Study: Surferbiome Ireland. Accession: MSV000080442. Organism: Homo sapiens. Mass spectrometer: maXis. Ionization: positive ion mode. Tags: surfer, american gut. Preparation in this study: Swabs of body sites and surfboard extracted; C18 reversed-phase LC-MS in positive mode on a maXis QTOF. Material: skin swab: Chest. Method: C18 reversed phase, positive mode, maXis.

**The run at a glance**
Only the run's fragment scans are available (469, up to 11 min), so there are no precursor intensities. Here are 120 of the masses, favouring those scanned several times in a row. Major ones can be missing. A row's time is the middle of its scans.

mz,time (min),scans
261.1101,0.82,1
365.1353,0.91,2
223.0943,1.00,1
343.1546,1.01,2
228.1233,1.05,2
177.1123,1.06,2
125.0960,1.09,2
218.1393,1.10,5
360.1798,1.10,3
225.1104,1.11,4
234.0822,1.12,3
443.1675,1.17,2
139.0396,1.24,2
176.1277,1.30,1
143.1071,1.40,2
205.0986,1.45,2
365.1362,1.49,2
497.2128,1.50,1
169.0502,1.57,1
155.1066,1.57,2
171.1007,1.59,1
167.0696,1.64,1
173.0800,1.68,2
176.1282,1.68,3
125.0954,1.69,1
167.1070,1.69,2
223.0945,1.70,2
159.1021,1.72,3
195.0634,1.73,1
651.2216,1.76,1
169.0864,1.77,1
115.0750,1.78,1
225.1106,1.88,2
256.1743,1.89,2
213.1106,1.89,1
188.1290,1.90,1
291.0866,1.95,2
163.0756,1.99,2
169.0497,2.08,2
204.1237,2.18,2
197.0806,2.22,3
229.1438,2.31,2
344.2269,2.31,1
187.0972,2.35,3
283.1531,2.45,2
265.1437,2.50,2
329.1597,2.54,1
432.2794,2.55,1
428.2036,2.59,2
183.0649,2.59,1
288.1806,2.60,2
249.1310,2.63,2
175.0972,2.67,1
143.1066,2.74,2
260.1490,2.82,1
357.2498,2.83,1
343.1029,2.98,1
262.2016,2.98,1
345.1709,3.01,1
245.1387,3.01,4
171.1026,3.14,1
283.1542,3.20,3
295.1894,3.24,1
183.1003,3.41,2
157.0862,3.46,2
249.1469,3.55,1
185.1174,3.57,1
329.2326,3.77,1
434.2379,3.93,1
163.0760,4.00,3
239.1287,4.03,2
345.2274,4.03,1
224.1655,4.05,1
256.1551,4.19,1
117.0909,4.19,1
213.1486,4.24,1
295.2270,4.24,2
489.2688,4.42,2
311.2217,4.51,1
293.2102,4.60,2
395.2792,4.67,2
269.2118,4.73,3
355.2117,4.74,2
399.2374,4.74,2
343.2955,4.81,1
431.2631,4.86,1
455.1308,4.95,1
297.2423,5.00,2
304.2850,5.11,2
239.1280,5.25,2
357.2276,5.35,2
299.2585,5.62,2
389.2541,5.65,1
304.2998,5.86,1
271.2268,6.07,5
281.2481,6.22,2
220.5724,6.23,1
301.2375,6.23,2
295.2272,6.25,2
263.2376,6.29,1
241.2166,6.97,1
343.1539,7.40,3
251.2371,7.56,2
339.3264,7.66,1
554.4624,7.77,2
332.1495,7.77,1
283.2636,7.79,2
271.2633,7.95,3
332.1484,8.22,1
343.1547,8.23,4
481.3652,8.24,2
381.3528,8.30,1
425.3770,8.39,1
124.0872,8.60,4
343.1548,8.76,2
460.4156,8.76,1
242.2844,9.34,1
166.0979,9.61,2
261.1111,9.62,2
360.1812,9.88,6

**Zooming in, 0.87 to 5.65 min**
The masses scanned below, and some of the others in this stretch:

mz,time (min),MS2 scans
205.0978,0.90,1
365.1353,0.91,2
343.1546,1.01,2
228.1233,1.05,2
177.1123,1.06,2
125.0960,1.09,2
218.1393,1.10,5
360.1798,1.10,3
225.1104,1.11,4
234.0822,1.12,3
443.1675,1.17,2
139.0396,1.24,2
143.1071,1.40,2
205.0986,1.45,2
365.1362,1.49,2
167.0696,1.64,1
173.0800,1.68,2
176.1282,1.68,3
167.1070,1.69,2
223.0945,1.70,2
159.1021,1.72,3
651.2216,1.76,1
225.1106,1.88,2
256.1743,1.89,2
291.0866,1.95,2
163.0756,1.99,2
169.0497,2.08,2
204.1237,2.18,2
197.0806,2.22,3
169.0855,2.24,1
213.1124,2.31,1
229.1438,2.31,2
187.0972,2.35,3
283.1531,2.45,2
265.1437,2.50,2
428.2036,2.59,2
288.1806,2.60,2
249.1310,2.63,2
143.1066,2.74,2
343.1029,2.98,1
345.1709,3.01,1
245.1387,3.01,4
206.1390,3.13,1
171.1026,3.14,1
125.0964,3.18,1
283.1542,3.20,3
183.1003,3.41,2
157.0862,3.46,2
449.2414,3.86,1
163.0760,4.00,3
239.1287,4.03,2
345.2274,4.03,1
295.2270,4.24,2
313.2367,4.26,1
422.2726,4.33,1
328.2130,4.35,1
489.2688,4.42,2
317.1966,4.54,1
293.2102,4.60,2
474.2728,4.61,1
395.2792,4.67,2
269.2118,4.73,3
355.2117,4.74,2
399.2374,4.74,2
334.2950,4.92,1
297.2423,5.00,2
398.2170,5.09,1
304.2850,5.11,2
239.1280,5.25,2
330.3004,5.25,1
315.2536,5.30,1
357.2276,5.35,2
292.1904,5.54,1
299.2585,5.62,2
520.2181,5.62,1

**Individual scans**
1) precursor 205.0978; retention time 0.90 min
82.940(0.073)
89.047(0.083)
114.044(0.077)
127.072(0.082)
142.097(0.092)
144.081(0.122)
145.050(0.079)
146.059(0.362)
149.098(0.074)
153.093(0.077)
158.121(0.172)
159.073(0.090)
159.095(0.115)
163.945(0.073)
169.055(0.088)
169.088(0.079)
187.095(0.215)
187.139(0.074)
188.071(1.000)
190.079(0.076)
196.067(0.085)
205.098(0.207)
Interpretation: The ion is C11H13N2O2+.
Chance of each structure for C11H12N2O2 [M+H]+:
- Tryptophan, NC(Cc1c[nH]c2ccccc12)C(=O)O: 24%
- 2-(1H-indol-3-ylmethylamino)acetic acid, O=C(O)CNCc1c[nH]c2ccccc12: 4%
- something else: 72%
Annotated peaks:
- 144.081: C10H10N+ (loss of CH3NO2)
- 146.059: C9H8NO+ (loss of C2H5NO)
- 188.071: C11H10NO2+ (loss of NH3)
- 205.098: C11H13N2O2+ precursor

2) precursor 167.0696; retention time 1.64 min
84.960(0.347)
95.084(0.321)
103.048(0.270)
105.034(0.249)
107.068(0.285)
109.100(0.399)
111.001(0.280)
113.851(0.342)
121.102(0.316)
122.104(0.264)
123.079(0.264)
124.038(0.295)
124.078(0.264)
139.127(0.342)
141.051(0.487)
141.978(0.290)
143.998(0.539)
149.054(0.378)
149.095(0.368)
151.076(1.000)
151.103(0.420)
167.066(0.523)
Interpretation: Precursor loses CO2 to 123.079.

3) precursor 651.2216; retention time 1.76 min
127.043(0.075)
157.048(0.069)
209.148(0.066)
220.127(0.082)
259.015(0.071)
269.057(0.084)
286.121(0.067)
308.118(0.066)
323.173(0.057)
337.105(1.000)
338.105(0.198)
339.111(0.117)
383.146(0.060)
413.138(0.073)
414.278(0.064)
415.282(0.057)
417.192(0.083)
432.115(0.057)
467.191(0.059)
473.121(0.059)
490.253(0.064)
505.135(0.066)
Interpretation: Tentative composition C36H36NaO10+.
Annotated peaks:
- 269.057: C17H10NaO2+
- 337.105: C18H18NaO5+
- 383.146: C20H24NaO6+
- 417.192: C23H29O7+

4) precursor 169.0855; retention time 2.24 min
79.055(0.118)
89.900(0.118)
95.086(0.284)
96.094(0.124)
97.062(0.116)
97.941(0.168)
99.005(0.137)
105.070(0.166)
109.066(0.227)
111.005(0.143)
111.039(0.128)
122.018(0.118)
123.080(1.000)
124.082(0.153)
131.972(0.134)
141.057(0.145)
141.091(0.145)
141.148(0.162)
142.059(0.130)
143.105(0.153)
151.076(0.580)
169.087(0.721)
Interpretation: The ion is C9H13O3+.
Annotated peaks:
- 79.055: C6H7+ (loss of C3H6O3)
- 95.086: C7H11+ (loss of C2H2O3)
- 105.070: C8H9+ (loss of CH2O2 + H2O)
- 123.080: C8H11O+ (loss of CH2O2)
- 141.091: C8H13O2+ (loss of CO)
- 151.076: C9H11O2+ (loss of H2O)
- 169.087: C9H13O3+ precursor

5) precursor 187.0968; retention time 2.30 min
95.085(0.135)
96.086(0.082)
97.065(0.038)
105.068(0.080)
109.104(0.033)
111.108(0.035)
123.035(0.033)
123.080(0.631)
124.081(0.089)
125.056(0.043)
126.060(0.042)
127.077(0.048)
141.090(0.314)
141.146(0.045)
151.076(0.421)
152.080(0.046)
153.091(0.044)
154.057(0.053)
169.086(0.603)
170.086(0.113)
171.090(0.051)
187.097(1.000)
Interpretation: C9H15O4+; most likely C9H14O4 as [M+H]+. No structure assigned.
Annotated peaks:
- 95.085: C7H11+ (loss of C2H4O4)
- 97.065: C6H9O+ (loss of C3H6O3)
- 123.080: C8H11O+ (loss of CH2O2 + H2O)
- 141.090: C8H13O2+ (loss of CH2O2)
- 151.076: C9H11O2+ (loss of 2 H2O)
- 169.086: C9H13O3+ (loss of H2O)
- 187.097: C9H15O4+ precursor

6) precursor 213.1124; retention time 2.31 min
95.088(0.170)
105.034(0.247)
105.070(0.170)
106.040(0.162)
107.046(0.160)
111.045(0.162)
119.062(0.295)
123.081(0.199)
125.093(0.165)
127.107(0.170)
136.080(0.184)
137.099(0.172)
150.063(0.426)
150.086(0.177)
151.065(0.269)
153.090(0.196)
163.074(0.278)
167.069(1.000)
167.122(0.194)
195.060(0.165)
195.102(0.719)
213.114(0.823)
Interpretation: Tentative composition C11H17O4+. The call may need more than this one scan.

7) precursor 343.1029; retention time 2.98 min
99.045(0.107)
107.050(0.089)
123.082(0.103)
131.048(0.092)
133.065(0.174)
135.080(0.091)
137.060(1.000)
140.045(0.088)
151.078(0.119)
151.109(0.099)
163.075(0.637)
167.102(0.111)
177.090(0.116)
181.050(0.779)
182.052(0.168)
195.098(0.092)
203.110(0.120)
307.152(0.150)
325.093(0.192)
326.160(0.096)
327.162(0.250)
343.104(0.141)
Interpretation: The ion is C15H19O9+.
Annotated peaks:
- 99.045: C5H7O2+
- 107.050: C7H7O+
- 131.048: C9H7O+
- 133.065: C9H9O+
- 135.080: C9H11O+
- 137.060: C8H9O2+
- 163.075: C10H11O2+ (loss of C5H8O7)
- 177.090: C11H13O2+ (loss of C4H6O7)
- 181.050: C9H9O4+ (loss of C6H10O5)
- 325.093: C15H17O8+ (loss of H2O)
- 343.104: C15H19O9+ precursor

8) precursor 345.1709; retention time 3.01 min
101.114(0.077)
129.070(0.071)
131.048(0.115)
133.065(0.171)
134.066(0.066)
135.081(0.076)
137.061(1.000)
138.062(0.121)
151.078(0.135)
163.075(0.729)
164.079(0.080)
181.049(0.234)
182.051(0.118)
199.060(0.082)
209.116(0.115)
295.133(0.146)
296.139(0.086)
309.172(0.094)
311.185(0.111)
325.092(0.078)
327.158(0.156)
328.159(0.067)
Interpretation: The ion is C20H25O5+. Likely class: Dibenzylbutane lignans.
Annotated peaks:
- 129.070: C10H9+
- 131.048: C9H7O+
- 133.065: C9H9O+
- 135.081: C9H11O+
- 137.061: C8H9O2+
- 163.075: C10H11O2+ (loss of C10H14O3)
- 181.049: C9H9O4+ (loss of C11H16O)
- 199.060: C9H11O5+ (loss of C11H14)
- 209.116: C12H17O3+ (loss of C8H8O2)
- 295.133: C19H19O3+
- 327.158: C20H23O4+ (loss of H2O)

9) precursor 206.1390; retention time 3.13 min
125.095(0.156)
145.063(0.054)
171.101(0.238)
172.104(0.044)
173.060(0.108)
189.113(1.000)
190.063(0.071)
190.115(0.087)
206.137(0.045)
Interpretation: [M+NH4]+ of C9H16O4, probably Azelaic acid, O=C(O)CCCCCCCC(=O)O. Likely class: Fatty Acyls.
Chance of each structure for C9H16O4 [M+NH4]+:
- Azelaic acid, O=C(O)CCCCCCCC(=O)O: 84%
- something else: 16%
Annotated peaks:
- 125.095: C8H13O+
- 171.101: C9H15O3+ (loss of H2O + NH3)
- 189.113: C9H17O4+ (loss of NH3)
- 206.137: C9H20NO4+ precursor

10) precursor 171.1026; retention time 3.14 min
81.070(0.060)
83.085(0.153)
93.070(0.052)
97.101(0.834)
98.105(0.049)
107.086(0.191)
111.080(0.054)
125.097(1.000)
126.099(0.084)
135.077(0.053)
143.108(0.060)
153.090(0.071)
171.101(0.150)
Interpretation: Appears at about the same time as scan 9, and together they fit one molecule, C9H16O4, as [M+NH4]+ there and [M+H-H2O]+ here. So this ion is probably C9H15O3+.
Annotated peaks:
- 81.070: C6H9+ (loss of C3H6O3)
- 83.085: C6H11+ (loss of C3H4O3)
- 93.070: C7H9+ (loss of C2H6O3)
- 97.101: C7H13+ (loss of C2H2O3)
- 107.086: C8H11+ (loss of CH2O2 + H2O)
- 111.080: C7H11O+ (loss of C2H4O2)
- 125.097: C8H13O+ (loss of CH2O2)
- 153.090: C9H13O2+ (loss of H2O)
- 171.101: C9H15O3+ precursor

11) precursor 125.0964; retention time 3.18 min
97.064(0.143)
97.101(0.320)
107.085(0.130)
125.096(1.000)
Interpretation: The ion is C8H13O+.
Annotated peaks:
- 97.064: C6H9O+ (loss of C2H4)
- 97.101: C7H13+ (loss of CO)
- 107.085: C8H11+ (loss of H2O)
- 125.096: C8H13O+ precursor

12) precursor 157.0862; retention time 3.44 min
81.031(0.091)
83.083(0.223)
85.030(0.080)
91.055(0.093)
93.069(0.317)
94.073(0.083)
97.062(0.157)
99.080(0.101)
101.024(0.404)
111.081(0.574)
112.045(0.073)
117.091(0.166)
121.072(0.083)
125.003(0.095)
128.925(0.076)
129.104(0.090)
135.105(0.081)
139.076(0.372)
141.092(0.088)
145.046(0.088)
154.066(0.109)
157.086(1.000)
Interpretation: The ion is C8H13O3+.
Annotated peaks:
- 91.055: C7H7+
- 93.069: C7H9+ (loss of CH2O2 + H2O)
- 99.080: C6H11O+ (loss of C2H2O2)
- 101.024: C4H5O3+ (loss of C4H8)
- 111.081: C7H11O+ (loss of CH2O2)
- 139.076: C8H11O2+ (loss of H2O)
- 157.086: C8H13O3+ precursor

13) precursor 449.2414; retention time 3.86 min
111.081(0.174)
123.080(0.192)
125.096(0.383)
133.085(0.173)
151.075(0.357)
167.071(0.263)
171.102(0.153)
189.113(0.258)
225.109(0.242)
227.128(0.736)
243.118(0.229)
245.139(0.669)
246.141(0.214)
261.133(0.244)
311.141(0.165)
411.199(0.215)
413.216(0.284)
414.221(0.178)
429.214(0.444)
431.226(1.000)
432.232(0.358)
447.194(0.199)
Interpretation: Small ions: 171.102 C9H15O3+, 111.081 C7H11O+. Ranked ion formulas (unconfirmed): C21H37O10+, score 0.10.

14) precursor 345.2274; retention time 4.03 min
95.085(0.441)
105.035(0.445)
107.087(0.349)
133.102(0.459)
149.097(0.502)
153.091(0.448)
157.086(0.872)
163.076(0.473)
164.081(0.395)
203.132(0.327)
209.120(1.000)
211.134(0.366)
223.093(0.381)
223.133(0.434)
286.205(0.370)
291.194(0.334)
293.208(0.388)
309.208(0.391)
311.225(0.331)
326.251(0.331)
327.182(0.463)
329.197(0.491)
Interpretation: Precursor loses 3 H2O to 291.194. Small ions: 149.097 C10H13O+, 133.102 C10H13+, 95.085 C7H11+.

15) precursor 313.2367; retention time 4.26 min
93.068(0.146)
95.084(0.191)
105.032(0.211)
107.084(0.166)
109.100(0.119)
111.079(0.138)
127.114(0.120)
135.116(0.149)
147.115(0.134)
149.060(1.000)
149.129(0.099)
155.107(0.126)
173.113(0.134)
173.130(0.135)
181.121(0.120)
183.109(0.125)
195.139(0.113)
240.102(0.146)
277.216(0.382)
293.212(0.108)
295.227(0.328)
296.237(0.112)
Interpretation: The ion is C18H33O4+. This scan alone may not settle the call.

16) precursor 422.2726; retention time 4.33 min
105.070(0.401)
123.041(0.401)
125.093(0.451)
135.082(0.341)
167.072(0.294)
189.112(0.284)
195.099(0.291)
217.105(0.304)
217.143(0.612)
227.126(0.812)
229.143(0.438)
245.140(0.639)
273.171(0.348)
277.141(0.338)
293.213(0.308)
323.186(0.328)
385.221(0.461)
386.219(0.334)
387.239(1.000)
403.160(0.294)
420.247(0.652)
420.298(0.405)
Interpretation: Small ions: 105.070 C8H9+.

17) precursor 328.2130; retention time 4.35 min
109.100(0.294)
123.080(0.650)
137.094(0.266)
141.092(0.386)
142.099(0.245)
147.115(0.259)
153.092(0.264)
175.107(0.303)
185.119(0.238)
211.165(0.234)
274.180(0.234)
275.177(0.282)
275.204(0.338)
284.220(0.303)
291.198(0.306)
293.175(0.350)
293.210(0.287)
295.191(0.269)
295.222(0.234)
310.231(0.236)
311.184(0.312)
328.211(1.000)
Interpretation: Precursor loses H2O + NH3 to 293.175, 3 H2O to 274.180. Small ions: 153.092 C9H13O2+.

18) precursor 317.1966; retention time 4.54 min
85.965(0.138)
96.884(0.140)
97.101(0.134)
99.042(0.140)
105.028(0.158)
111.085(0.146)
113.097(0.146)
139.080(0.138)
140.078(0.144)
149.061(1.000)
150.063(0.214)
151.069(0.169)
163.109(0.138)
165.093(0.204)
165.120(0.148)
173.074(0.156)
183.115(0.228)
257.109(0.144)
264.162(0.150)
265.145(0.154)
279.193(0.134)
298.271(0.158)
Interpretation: Small ions: 113.097 C7H13O+, 97.101 C7H13+.

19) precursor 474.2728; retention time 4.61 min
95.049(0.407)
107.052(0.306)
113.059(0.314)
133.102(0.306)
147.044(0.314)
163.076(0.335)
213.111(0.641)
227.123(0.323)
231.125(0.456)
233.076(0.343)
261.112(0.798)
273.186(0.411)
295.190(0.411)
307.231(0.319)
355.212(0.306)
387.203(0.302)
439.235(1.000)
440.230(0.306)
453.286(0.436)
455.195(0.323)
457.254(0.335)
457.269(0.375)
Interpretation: Tentative composition C24H36N5O5+.
Annotated peaks:
- 95.049: C6H7O+
- 113.059: C6H9O2+
- 133.102: C10H13+
- 147.044: C9H7O2+
- 163.076: C10H11O2+
- 231.125: C12H15N4O+
- 233.076: C6H11N5O5+•
- 261.112: C15H17O4+
- 273.186: C18H25O2+
- 295.190: C17H27O4+ (loss of C7H9N5O)
- 307.231: C22H29N+•
- 355.212: C20H27N4O2+ (loss of C4H9NO3)
- 387.203: C20H27N4O4+ (loss of C4H9NO)
- 439.235: C24H31N4O4+ (loss of H2O + NH3)
- 440.230: C23H30N5O4+
- 457.269: C24H35N5O4+•

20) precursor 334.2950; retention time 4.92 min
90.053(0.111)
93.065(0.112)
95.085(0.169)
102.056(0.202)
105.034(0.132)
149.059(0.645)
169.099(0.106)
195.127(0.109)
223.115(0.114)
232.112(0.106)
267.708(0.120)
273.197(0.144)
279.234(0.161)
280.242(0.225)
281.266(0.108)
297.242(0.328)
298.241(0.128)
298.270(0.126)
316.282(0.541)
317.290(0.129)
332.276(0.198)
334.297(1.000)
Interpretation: Tentative composition C18H40NO4+. This ion alone may not settle the call.

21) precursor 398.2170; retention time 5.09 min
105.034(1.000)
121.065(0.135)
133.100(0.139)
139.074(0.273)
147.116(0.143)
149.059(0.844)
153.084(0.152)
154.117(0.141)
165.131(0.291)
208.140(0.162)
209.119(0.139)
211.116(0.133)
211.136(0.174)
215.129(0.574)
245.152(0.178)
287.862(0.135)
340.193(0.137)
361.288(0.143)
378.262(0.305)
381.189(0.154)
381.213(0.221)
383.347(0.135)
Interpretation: Tentative composition C20H32NO7+.

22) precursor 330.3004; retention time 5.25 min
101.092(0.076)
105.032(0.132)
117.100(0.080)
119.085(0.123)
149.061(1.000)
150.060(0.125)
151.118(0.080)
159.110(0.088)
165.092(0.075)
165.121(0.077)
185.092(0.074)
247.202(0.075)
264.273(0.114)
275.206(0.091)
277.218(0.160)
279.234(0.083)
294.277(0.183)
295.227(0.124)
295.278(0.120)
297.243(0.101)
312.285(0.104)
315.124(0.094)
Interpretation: Tentative composition C19H40NO3+.

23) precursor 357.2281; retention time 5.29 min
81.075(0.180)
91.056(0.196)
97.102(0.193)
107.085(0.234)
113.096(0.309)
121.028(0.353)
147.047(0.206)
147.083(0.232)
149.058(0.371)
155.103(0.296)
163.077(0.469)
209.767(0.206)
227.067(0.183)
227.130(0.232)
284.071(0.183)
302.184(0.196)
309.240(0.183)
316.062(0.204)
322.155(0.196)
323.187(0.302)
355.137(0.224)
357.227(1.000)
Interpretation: Tentative composition C19H33O6+. The call may need more than this one scan. Much of the strong signal is not assigned to this ion.

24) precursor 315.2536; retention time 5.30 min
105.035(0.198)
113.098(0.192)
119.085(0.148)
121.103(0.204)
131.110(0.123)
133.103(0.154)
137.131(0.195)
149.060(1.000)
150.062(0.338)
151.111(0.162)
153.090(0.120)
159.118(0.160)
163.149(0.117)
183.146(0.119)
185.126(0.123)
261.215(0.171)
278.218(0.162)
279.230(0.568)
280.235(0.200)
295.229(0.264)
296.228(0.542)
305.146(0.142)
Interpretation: Tentative composition C18H35O4+. This ion alone may not settle the call. Much of the strong signal is not assigned to this ion.

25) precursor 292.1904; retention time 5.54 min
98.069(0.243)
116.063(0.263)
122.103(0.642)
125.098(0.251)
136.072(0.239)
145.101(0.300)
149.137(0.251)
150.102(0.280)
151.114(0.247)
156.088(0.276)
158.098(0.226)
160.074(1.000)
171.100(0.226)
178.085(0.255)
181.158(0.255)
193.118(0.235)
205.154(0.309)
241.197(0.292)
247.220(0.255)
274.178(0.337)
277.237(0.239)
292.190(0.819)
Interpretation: Tentative composition C17H26NO3+. This scan alone may not settle the call. Much of the strong signal is not assigned to this ion.

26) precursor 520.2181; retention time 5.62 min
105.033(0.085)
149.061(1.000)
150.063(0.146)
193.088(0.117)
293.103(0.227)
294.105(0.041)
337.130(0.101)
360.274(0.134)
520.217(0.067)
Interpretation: C26H34NO10+; most likely C26H30O10 as [M+NH4]+. No structure assigned. Likely class: Benzene and substituted derivatives.
Chance of each structure for C26H30O10 [M+NH4]+:
- O=C(CCC(=O)OCCOCCOC(=O)c1ccccc1)OCCOCCOC(=O)c1ccccc1 (in silico): 23%
- something else: 77%
Annotated peaks:
- 105.033: C7H5O+
- 149.061: C9H9O2+
- 193.088: C14H11N+•
- 293.103: C15H17O6+
- 337.130: C17H21O7+ (loss of C9H13NO3)
- 520.217: C26H34NO10+ precursor

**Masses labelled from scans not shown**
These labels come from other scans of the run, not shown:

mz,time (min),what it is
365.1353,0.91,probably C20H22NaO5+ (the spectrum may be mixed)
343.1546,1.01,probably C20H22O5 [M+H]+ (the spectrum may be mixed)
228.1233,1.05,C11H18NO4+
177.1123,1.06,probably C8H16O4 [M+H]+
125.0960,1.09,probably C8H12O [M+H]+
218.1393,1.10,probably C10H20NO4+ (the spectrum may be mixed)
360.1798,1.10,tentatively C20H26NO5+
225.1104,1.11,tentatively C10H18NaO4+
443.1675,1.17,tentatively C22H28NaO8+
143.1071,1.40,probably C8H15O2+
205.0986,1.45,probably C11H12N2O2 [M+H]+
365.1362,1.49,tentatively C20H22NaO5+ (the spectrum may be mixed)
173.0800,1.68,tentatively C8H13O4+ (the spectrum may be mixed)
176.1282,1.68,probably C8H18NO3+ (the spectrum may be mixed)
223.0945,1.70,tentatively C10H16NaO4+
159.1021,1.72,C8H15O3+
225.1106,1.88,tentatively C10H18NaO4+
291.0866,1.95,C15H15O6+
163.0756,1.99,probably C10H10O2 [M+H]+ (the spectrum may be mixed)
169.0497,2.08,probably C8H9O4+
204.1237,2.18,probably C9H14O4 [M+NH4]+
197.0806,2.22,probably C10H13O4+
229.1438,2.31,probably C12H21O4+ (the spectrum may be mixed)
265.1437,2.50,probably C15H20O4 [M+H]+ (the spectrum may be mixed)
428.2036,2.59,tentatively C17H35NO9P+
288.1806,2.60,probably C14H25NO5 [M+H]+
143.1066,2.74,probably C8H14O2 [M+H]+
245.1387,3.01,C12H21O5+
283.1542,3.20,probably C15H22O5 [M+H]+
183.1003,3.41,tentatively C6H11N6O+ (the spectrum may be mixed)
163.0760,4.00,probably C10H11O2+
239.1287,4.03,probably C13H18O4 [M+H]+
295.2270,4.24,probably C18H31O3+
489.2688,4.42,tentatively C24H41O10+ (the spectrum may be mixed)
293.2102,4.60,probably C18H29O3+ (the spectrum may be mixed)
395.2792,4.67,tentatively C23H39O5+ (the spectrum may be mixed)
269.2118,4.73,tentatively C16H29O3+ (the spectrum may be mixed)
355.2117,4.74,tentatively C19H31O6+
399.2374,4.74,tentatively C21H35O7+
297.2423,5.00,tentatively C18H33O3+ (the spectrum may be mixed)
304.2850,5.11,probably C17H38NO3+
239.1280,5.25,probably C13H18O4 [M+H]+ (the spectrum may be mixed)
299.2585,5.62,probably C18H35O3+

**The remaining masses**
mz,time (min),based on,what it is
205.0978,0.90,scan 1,C11H13N2O2+
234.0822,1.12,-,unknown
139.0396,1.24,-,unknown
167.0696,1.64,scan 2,unknown
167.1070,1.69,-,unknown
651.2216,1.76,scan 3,tentatively C36H36NaO10+
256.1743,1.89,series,"probably an ethoxylated polymer, one of a series with steps of C2H4O"
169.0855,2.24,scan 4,C9H13O3+
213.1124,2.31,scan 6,tentatively C11H17O4+
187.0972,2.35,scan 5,probably C9H14O4 [M+H]+
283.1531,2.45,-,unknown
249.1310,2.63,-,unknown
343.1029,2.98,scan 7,C15H19O9+
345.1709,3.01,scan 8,C20H25O5+
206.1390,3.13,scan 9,"likely Azelaic acid, C9H16O4 [M+NH4]+"
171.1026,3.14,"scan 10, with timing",probably [M+H-H2O]+ of the molecule that gives 206.1390 (likely Azelaic acid)
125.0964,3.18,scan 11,C8H13O+
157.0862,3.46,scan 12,C8H13O3+
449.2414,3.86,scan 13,unknown
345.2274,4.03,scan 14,unknown
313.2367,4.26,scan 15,probably C18H33O4+
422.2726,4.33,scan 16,unknown
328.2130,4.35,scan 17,unknown
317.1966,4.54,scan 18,unknown
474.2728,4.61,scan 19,tentatively C24H36N5O5+
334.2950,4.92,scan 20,tentatively C18H40NO4+
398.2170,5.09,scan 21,tentatively C20H32NO7+
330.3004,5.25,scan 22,tentatively C19H40NO3+
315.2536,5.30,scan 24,tentatively C18H35O4+ (the spectrum may be mixed)
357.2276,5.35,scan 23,tentatively C19H33O6+ (the spectrum may be mixed)
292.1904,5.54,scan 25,tentatively C17H26NO3+ (the spectrum may be mixed)
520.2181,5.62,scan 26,probably C26H30O10 [M+NH4]+

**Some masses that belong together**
- At 3.13 min, 2 masses probably come from one molecule, likely Azelaic acid (C9H16O4): 206.1390 [M+NH4]+ and 171.1026 [M+H-H2O]+.